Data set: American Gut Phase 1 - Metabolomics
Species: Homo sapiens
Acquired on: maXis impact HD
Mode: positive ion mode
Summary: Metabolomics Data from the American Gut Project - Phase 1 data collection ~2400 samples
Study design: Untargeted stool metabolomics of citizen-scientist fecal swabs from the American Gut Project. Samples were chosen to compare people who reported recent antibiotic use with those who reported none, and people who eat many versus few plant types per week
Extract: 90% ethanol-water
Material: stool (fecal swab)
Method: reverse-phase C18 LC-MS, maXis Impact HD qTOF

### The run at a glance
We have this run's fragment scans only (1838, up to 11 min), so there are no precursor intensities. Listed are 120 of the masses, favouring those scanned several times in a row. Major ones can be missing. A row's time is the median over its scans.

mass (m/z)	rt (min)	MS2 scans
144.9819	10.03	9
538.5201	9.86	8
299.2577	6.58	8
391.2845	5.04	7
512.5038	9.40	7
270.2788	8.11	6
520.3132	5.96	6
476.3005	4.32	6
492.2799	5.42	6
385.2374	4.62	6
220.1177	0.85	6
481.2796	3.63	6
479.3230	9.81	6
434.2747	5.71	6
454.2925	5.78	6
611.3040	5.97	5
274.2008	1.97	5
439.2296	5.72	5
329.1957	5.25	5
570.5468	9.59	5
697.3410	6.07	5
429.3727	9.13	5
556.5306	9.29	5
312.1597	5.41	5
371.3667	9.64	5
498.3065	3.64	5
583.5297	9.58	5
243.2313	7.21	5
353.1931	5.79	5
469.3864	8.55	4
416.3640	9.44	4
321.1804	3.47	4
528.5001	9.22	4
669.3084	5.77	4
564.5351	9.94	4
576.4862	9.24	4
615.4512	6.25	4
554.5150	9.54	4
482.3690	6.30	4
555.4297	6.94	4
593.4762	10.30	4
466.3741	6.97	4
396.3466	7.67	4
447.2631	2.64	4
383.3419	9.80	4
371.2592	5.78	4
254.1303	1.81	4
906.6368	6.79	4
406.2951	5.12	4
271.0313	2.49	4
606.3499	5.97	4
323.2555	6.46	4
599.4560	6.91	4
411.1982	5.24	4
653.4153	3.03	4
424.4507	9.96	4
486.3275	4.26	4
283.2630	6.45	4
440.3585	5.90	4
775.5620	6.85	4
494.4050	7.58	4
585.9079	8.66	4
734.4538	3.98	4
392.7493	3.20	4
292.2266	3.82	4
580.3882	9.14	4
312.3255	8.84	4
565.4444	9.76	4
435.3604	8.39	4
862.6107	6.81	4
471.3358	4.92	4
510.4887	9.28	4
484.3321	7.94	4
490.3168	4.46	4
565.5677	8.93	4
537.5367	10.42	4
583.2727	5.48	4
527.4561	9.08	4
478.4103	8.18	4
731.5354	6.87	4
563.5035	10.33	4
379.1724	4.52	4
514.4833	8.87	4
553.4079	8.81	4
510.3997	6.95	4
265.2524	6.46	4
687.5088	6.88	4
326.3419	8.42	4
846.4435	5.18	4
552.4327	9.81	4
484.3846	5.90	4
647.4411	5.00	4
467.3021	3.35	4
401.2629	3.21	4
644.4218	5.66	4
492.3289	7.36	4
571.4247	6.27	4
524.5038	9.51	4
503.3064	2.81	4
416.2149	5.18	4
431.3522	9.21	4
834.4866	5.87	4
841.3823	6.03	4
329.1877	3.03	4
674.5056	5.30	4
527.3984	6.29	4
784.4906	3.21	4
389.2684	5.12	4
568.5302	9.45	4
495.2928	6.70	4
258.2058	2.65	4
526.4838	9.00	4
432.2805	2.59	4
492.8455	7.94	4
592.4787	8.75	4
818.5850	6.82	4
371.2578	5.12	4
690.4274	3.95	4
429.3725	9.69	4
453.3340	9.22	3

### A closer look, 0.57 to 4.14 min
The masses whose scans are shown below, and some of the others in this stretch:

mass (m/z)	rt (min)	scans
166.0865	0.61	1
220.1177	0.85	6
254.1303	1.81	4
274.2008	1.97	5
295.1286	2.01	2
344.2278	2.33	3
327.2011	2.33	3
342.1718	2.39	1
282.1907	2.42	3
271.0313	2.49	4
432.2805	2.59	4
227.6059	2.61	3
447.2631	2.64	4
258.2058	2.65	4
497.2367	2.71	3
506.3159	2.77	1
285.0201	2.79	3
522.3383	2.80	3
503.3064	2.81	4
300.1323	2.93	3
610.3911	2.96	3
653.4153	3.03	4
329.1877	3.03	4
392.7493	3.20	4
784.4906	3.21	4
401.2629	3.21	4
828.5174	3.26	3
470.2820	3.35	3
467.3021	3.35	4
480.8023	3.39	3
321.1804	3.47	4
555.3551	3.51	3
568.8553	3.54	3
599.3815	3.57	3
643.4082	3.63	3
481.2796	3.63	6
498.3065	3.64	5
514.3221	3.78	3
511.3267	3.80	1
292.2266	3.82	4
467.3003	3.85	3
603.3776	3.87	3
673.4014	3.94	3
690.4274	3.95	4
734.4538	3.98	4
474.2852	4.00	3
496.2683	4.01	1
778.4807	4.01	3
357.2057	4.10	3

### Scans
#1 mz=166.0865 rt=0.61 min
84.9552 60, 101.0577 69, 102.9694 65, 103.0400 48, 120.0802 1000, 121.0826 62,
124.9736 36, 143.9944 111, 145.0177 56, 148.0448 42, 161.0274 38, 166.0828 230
C9H12NO2+; most likely C9H11NO2 as [M+H]+. No structure assigned.
Peak assignments:
  m/z 120.0802 C8H10N+ loss of CH2O2
Possible structures for C9H11NO2 [M+H]+ (probability):
  0.29 Phenylalanine, NC(Cc1ccccc1)C(=O)O
  0.71 something else

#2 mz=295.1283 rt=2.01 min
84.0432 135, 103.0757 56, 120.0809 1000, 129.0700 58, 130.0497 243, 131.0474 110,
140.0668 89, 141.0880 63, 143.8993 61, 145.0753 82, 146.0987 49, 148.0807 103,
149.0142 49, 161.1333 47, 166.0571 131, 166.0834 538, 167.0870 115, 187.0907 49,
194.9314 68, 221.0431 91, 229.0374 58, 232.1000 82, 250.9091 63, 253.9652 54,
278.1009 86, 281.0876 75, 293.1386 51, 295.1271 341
Tentative: Glutamylphenylalanine (C14H18N2O5, [M+H]+), NC(CCC(=O)NC(Cc1ccccc1)C(=O)O)C(=O)O, or a close isomer.
Peak assignments:
  m/z 84.0432 C4H6NO+
  m/z 120.0809 C8H10N+
  m/z 130.0497 C5H8NO3+
  m/z 278.1009 C14H16NO5+ loss of NH3
  m/z 295.1271 C14H19N2O5+ precursor

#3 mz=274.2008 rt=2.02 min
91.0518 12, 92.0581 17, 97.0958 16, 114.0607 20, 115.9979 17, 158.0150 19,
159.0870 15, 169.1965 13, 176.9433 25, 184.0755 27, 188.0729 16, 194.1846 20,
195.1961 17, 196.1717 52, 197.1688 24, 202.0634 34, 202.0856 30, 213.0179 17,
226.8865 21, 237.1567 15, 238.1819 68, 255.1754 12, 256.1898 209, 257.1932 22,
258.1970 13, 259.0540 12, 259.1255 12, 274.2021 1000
Ion formula probably C14H28NO4+.

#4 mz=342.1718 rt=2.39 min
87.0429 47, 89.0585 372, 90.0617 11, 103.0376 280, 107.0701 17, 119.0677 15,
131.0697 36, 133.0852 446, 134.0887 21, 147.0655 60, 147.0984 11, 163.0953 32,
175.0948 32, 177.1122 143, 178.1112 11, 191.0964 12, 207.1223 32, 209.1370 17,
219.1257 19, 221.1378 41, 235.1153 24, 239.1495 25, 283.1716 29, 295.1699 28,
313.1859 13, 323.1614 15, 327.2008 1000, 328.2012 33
Fragments with one fitting formula: 103.0376 C4H7O3+, 89.0585 C4H9O2+. Formula: undetermined. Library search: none.

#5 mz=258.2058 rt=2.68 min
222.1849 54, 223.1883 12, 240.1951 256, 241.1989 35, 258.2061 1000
C14H28NO3+; most likely C14H27NO3 as [M+H]+. No structure assigned.
Peak assignments:
  m/z 222.1849 C14H24NO+ loss of 2 H2O
  m/z 240.1951 C14H26NO2+ loss of H2O
  m/z 258.2061 C14H28NO3+ precursor
Possible structures for C14H27NO3 [M+H]+ (probability):
  0.21 CC1NC(CCCCCCCC(=O)O)CCC1O
  0.79 something else

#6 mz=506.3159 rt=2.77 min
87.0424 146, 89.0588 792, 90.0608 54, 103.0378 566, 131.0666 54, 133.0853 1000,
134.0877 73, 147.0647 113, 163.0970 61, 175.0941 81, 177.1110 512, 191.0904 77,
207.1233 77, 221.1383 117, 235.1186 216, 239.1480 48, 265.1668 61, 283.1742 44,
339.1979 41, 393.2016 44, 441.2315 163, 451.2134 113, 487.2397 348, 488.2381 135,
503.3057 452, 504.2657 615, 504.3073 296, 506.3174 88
Composition C21H48NO12+; not identified further.
Peak assignments:
  m/z 89.0588 C4H9O2+
  m/z 103.0378 C4H7O3+
  m/z 133.0853 C6H13O3+
  m/z 147.0647 C6H11O4+
  m/z 177.1110 C8H17O4+
  m/z 191.0904 C8H15O5+
  m/z 221.1383 C10H21O5+
  m/z 235.1186 C13H17NO3+•
  m/z 239.1480 C10H23O6+
  m/z 283.1742 C12H27O7+
  m/z 506.3174 C21H48NO12+ precursor

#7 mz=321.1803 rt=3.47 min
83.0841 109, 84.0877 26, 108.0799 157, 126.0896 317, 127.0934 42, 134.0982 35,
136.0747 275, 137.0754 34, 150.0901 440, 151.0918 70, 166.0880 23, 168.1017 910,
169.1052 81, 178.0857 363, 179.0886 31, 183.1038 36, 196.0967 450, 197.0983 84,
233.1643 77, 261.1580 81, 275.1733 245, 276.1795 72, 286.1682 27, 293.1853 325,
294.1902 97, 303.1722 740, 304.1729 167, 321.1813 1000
C17H25N2O4+; most likely C17H24N2O4 as [M+H]+. No structure assigned.
Peak assignments:
  m/z 108.0799 C7H10N+
  m/z 136.0747 C8H10NO+
  m/z 150.0901 C9H12NO+
  m/z 168.1017 C9H14NO2+
  m/z 178.0857 C10H12NO2+
  m/z 196.0967 C10H14NO3+
  m/z 233.1643 C14H21N2O+ loss of C3H4O3
  m/z 261.1580 C15H21N2O2+ loss of C2H4O2
  m/z 275.1733 C16H23N2O2+ loss of CH2O2
  m/z 293.1853 C16H25N2O3+ loss of CO
  m/z 321.1813 C17H25N2O4+ precursor

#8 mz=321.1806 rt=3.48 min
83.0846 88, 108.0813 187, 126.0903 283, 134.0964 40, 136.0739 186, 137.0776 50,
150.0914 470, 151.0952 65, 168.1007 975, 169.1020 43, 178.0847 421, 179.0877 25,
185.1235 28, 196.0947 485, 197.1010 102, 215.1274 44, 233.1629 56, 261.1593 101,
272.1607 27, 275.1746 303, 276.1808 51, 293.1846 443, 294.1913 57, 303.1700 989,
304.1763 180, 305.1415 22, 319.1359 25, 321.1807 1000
C17H25N2O4+; most likely C17H24N2O4 as [M+H]+. No structure assigned.
Peak assignments:
  m/z 83.0846 C6H11+
  m/z 108.0813 C7H10N+
  m/z 126.0903 C7H12NO+
  m/z 134.0964 C9H12N+
  m/z 150.0914 C9H12NO+
  m/z 168.1007 C9H14NO2+
  m/z 178.0847 C10H12NO2+
  m/z 215.1274 C11H19O4+
  m/z 233.1629 C14H21N2O+ loss of C3H4O3
  m/z 261.1593 C15H21N2O2+ loss of C2H4O2
  m/z 275.1746 C16H23N2O2+ loss of CH2O2
  m/z 293.1846 C16H25N2O3+ loss of CO
  m/z 303.1700 C17H23N2O3+ loss of H2O
  m/z 321.1807 C17H25N2O4+ precursor

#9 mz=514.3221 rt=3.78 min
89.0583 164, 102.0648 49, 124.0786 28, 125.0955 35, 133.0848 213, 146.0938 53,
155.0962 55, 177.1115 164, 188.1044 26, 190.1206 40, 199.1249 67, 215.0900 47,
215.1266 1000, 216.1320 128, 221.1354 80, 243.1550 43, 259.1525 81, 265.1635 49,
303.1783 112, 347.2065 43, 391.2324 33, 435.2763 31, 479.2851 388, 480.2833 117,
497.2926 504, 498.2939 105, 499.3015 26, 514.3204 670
C23H48NO11+; most likely C23H44O11 as [M+NH4]+. No structure assigned.
Peak assignments:
  m/z 133.0848 C6H13O3+
  m/z 177.1115 C8H17O4+
  m/z 215.0900 C10H15O5+
  m/z 215.1266 C11H19O4+
  m/z 259.1525 C13H23O5+
  m/z 265.1635 C12H25O6+
  m/z 479.2851 C23H43O10+ loss of H2O + NH3
  m/z 497.2926 C23H45O11+ loss of NH3
  m/z 514.3204 C23H48NO11+ precursor
Possible structures for C23H44O11 [M+NH4]+ (probability):
  0.20 O=C(O)CCCCCCCC(=O)OCCOCCOCCOCCOCCOCCOCCO (in silico)
  0.80 something else

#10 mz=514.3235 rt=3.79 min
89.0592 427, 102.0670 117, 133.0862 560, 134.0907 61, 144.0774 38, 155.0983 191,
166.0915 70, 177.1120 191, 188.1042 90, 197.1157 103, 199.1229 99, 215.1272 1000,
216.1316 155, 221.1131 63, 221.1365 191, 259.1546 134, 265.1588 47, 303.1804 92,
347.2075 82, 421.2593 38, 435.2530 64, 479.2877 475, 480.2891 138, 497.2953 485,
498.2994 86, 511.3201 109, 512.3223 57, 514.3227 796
C23H48NO11+; most likely C23H44O11 as [M+NH4]+. No structure assigned.
Peak assignments:
  m/z 89.0592 C4H9O2+
  m/z 133.0862 C6H13O3+
  m/z 177.1120 C8H17O4+
  m/z 197.1157 C11H17O3+
  m/z 215.1272 C11H19O4+
  m/z 221.1365 C10H21O5+
  m/z 259.1546 C16H21NO2+•
  m/z 265.1588 C19H21O+
  m/z 497.2953 C23H45O11+ loss of NH3
  m/z 514.3227 C23H48NO11+ precursor
Possible structures for C23H44O11 [M+NH4]+ (probability):
  0.20 O=C(O)CCCCCCCC(=O)OCCOCCOCCOCCOCCOCCOCCO (in silico)
  0.80 something else

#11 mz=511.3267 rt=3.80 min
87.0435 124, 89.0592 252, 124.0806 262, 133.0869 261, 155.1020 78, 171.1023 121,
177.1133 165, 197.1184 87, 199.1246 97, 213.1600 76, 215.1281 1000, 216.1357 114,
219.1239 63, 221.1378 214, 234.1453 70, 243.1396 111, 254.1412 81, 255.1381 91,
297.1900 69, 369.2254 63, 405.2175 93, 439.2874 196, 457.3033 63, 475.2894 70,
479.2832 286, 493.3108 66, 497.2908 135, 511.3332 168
Ion formula probably C28H47O8+. This scan alone may not settle the call.
Peak assignments:
  m/z 87.0435 C4H7O2+
  m/z 215.1281 C11H19O4+
  m/z 255.1381 C17H19O2+
  m/z 297.1900 C13H29O7+
  m/z 369.2254 C20H33O6+

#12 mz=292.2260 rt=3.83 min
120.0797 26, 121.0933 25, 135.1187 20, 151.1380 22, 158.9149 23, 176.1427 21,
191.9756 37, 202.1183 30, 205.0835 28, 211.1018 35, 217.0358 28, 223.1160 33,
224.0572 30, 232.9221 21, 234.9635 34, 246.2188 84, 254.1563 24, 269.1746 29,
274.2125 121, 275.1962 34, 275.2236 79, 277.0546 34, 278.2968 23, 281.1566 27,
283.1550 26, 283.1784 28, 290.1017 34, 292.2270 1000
Composition C18H30NO2+; not identified further. This scan alone may not settle the call.

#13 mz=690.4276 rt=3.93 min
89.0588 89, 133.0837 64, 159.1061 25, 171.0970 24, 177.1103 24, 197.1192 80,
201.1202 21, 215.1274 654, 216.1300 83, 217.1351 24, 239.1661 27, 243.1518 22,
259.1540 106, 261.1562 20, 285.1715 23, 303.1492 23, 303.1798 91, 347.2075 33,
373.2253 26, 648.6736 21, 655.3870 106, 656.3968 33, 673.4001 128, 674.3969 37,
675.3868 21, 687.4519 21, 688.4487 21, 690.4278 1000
C31H64NO15+; most likely C31H60O15 as [M+NH4]+. No structure assigned.
Peak assignments:
  m/z 89.0588 C4H9O2+
  m/z 197.1192 C14H15N+•
  m/z 215.1274 C11H19O4+
  m/z 259.1540 C13H23O5+
  m/z 303.1798 C15H27O6+
  m/z 655.3870 C31H59O14+ loss of H2O + NH3
  m/z 673.4001 C31H61O15+ loss of NH3
  m/z 674.3969 C30H60NO15+ loss of CH4
  m/z 690.4278 C31H64NO15+ precursor
Possible structures for C31H60O15 [M+NH4]+ (probability):
  0.19 O=C(O)CCCCCCCC(=O)OCCOCCOCCOCCOCCOCCOCCOCCOCCOCCOCCO (in silico)
  0.81 something else

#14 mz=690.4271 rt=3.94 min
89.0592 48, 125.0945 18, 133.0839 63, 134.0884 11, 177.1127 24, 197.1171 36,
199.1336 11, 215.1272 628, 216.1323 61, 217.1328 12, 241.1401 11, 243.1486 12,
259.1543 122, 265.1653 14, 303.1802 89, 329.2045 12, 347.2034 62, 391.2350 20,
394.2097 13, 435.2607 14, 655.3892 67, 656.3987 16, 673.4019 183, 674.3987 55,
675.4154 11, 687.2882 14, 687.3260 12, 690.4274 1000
C31H64NO15+; most likely C31H60O15 as [M+NH4]+. No structure assigned.
Peak assignments:
  m/z 89.0592 C4H9O2+
  m/z 197.1171 C11H17O3+
  m/z 215.1272 C11H19O4+
  m/z 259.1543 C13H23O5+
  m/z 303.1802 C15H27O6+
  m/z 347.2034 C17H31O7+
  m/z 655.3892 C31H59O14+ loss of H2O + NH3
  m/z 673.4019 C31H61O15+ loss of NH3
  m/z 690.4274 C31H64NO15+ precursor
Possible structures for C31H60O15 [M+NH4]+ (probability):
  0.19 O=C(O)CCCCCCCC(=O)OCCOCCOCCOCCOCCOCCOCCOCCOCCOCCOCCO (in silico)
  0.81 something else

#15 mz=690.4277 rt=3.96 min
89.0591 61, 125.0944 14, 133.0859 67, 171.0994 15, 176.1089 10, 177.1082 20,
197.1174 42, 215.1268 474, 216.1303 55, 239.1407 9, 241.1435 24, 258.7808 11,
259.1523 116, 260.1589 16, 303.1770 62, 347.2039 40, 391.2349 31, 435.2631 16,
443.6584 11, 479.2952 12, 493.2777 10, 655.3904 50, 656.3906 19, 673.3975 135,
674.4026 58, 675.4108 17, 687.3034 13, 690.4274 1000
C31H64NO15+; most likely C31H60O15 as [M+NH4]+. No structure assigned.
Peak assignments:
  m/z 89.0591 C4H9O2+
  m/z 133.0859 C6H13O3+
  m/z 197.1174 C11H17O3+
  m/z 215.1268 C11H19O4+
  m/z 241.1435 C13H21O4+
  m/z 259.1523 C13H23O5+
  m/z 347.2039 C17H31O7+
  m/z 655.3904 C31H59O14+ loss of H2O + NH3
  m/z 673.3975 C31H61O15+ loss of NH3
  m/z 690.4274 C31H64NO15+ precursor
Possible structures for C31H60O15 [M+NH4]+ (probability):
  0.19 O=C(O)CCCCCCCC(=O)OCCOCCOCCOCCOCCOCCOCCOCCOCCOCCOCCO (in silico)
  0.81 something else

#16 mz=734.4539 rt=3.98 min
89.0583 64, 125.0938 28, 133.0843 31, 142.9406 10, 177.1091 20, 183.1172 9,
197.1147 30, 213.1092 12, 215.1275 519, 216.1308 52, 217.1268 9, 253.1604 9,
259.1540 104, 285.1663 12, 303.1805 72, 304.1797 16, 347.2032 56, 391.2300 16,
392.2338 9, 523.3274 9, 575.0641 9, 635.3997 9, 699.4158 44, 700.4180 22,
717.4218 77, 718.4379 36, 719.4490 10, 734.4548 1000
C33H68NO16+; most likely C33H64O16 as [M+NH4]+. No structure assigned.
Peak assignments:
  m/z 89.0583 C4H9O2+
  m/z 215.1275 C11H19O4+
  m/z 259.1540 C13H23O5+
  m/z 303.1805 C15H27O6+
  m/z 347.2032 C17H31O7+
  m/z 699.4158 C33H63O15+ loss of H2O + NH3
  m/z 717.4218 C33H65O16+ loss of NH3
  m/z 734.4548 C33H68NO16+ precursor
Possible structures for C33H64O16 [M+NH4]+ (probability):
  0.19 O=C(O)CCCCCCCC(=O)OCCOCCOCCOCCOCCOCCOCCOCCOCCOCCOCCOCCO (in silico)
  0.81 something else

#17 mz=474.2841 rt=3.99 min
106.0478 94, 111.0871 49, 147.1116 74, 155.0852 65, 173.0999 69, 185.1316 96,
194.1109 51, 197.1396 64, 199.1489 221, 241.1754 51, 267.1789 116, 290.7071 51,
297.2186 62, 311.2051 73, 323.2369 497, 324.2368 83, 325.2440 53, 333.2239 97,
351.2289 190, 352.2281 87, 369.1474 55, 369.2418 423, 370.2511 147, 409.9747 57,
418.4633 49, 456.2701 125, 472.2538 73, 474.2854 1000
Ion formula probably C27H40NO6+.
Peak assignments:
  m/z 155.0852 C12H11+
  m/z 185.1316 C14H17+
  m/z 267.1789 C12H27O6+
  m/z 297.2186 C21H29O+
  m/z 323.2369 C23H31O+
  m/z 324.2368 C15H34NO6+
  m/z 333.2239 C17H33O6+
  m/z 351.2289 C24H31O2+
  m/z 369.2418 C24H33O3+
  m/z 370.2511 C24H34O3+•
  m/z 456.2701 C27H38NO5+ loss of H2O
  m/z 474.2854 C27H40NO6+ precursor

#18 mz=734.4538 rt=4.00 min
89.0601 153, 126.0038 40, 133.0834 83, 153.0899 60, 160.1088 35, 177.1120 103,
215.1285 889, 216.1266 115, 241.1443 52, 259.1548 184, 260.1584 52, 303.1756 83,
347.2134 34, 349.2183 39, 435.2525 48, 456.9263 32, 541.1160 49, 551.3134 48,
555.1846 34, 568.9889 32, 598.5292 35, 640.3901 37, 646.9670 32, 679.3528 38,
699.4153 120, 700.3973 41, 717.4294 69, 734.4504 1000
Composition C33H68NO16+; not identified further.
Peak assignments:
  m/z 89.0601 C4H9O2+
  m/z 153.0899 C9H13O2+
  m/z 177.1120 C8H17O4+
  m/z 215.1285 C14H17NO+•
  m/z 259.1548 C16H21NO2+•
  m/z 640.3901 C30H58NO13+
  m/z 699.4153 C33H63O15+ loss of H2O + NH3
  m/z 734.4504 C33H68NO16+ precursor

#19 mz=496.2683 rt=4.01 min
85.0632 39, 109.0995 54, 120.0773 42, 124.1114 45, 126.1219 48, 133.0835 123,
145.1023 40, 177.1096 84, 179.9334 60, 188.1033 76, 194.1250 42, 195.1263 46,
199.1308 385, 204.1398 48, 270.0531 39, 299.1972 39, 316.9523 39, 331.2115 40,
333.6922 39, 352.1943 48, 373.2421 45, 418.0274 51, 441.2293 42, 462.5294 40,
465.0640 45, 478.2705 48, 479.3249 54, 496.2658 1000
Ion formula probably C27H39NNaO6+. Another ion of the same compound would help confirm this.

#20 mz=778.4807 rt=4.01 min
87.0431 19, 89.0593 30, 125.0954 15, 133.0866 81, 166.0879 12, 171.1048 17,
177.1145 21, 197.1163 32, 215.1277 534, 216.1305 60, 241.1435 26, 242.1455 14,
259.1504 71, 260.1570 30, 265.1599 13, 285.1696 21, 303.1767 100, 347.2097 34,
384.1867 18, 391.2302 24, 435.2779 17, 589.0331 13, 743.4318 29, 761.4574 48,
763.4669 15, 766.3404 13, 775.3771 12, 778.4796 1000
C35H72NO17+; most likely C35H68O17 as [M+NH4]+. No structure assigned.
Peak assignments:
  m/z 89.0593 C4H9O2+
  m/z 197.1163 C11H17O3+
  m/z 215.1277 C11H19O4+
  m/z 241.1435 C13H21O4+
  m/z 391.2302 C19H35O8+
  m/z 778.4796 C35H72NO17+ precursor
Possible structures for C35H68O17 [M+NH4]+ (probability):
  0.20 O=C(O)CCCCCCCC(=O)OCCOCCOCCOCCOCCOCCOCCOCCOCCOCCOCCOCCOCCO (in silico)
  0.80 something else

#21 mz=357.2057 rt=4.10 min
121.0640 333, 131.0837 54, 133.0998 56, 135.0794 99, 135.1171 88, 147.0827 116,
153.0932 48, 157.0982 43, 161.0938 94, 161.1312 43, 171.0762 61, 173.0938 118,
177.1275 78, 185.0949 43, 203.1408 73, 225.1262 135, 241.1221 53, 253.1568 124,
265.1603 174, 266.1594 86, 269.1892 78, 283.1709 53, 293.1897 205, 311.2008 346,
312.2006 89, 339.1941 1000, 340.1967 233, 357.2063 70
Composition C22H29O4+; not identified further.
Peak assignments:
  m/z 121.0640 C8H9O+
  m/z 133.0998 C10H13+
  m/z 135.0794 C9H11O+
  m/z 135.1171 C10H15+
  m/z 161.1312 C12H17+
  m/z 177.1275 C12H17O+
  m/z 185.0949 C13H13O+
  m/z 225.1262 C16H17O+
  m/z 241.1221 C16H17O2+
  m/z 253.1568 C18H21O+
  m/z 269.1892 C19H25O+ loss of C3H4O3
  m/z 293.1897 C21H25O+ loss of CH2O2 + H2O
  m/z 311.2008 C21H27O2+ loss of CH2O2
  m/z 339.1941 C22H27O3+ loss of H2O
  m/z 357.2063 C22H29O4+ precursor

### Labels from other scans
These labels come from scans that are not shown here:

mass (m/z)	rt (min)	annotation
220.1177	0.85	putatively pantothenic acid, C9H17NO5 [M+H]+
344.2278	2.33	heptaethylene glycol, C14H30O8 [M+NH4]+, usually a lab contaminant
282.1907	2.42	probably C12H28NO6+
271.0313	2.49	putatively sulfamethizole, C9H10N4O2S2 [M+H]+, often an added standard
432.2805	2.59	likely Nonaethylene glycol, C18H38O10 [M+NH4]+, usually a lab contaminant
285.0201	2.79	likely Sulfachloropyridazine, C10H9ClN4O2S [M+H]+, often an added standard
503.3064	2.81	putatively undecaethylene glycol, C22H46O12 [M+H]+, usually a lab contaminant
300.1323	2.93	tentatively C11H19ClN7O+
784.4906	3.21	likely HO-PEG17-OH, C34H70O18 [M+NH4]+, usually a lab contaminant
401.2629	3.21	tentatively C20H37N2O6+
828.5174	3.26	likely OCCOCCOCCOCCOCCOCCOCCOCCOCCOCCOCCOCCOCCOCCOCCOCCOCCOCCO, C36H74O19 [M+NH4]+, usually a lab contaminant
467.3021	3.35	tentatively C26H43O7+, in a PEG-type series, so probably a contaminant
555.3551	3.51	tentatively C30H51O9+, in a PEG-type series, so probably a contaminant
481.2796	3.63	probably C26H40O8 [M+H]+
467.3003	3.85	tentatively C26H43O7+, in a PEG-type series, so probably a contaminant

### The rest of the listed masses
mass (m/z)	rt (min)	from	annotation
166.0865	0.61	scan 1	probably C9H11NO2 [M+H]+
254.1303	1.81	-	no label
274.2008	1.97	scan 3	tentatively C14H28NO4+
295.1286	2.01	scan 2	tentatively Glutamylphenylalanine or an isomer, C14H18N2O5 [M+H]+
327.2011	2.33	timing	probably [M+H]+ of the molecule that gives 344.2278 (heptaethylene glycol), usually a lab contaminant
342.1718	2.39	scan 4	no label
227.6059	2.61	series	likely an ethoxylated polymer, in a series 44.026 Da apart in neutral mass
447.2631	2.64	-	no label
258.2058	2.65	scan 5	probably C14H27NO3 [M+H]+
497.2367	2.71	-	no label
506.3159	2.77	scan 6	C21H48NO12+
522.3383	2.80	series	likely an ethoxylated polymer, in a series 44.026 Da apart in neutral mass
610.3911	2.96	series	likely an ethoxylated polymer, in a series 44.026 Da apart in neutral mass
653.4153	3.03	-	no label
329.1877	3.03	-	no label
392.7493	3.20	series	likely an ethoxylated polymer, in a series 44.026 Da apart in neutral mass
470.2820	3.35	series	likely an ethoxylated polymer, in a series 44.026 Da apart in neutral mass
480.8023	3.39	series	likely an ethoxylated polymer, in a series 44.026 Da apart in neutral mass
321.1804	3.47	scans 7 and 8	probably C17H24N2O4 [M+H]+
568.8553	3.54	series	likely an ethoxylated polymer, in a series 44.026 Da apart in neutral mass
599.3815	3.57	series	likely an ethoxylated polymer, in a series 44.026 Da apart in neutral mass
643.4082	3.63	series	likely an ethoxylated polymer, in a series 44.026 Da apart in neutral mass
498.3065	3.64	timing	probably [M+NH4]+ of the molecule that gives 481.2796 (C26H40O8)
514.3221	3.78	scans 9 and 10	probably C23H44O11 [M+NH4]+
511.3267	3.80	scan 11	tentatively C28H47O8+, in a PEG-type series, so probably a contaminant
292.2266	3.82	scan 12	probably C18H30NO2+
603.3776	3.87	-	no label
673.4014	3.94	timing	probably [M+H]+ of the molecule that gives 690.4274 (C31H60O15), in a PEG-type series, so probably a contaminant
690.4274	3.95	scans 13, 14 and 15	probably C31H60O15 [M+NH4]+, in a PEG-type series, so probably a contaminant
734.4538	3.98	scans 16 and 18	probably C33H64O16 [M+NH4]+, in a PEG-type series, so probably a contaminant
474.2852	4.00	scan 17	tentatively C27H40NO6+
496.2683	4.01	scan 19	tentatively C27H39NNaO6+
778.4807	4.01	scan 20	probably C35H68O17 [M+NH4]+, in a PEG-type series, so probably a contaminant
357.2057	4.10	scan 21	C22H29O4+

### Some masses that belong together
- At 2.33 min, 2 masses probably come from one molecule, heptaethylene glycol (C14H30O8), usually a lab contaminant: 344.2278 [M+NH4]+ and 327.2011 [M+H]+.
- At 3.63 min, 2 masses probably come from one molecule, C26H40O8: 481.2796 [M+H]+ and 498.3065 [M+NH4]+.
- At 3.95 min, 2 masses probably come from one molecule, C31H60O15, in a PEG-type series, so probably a contaminant: 690.4274 [M+NH4]+ and 673.4014 [M+H]+.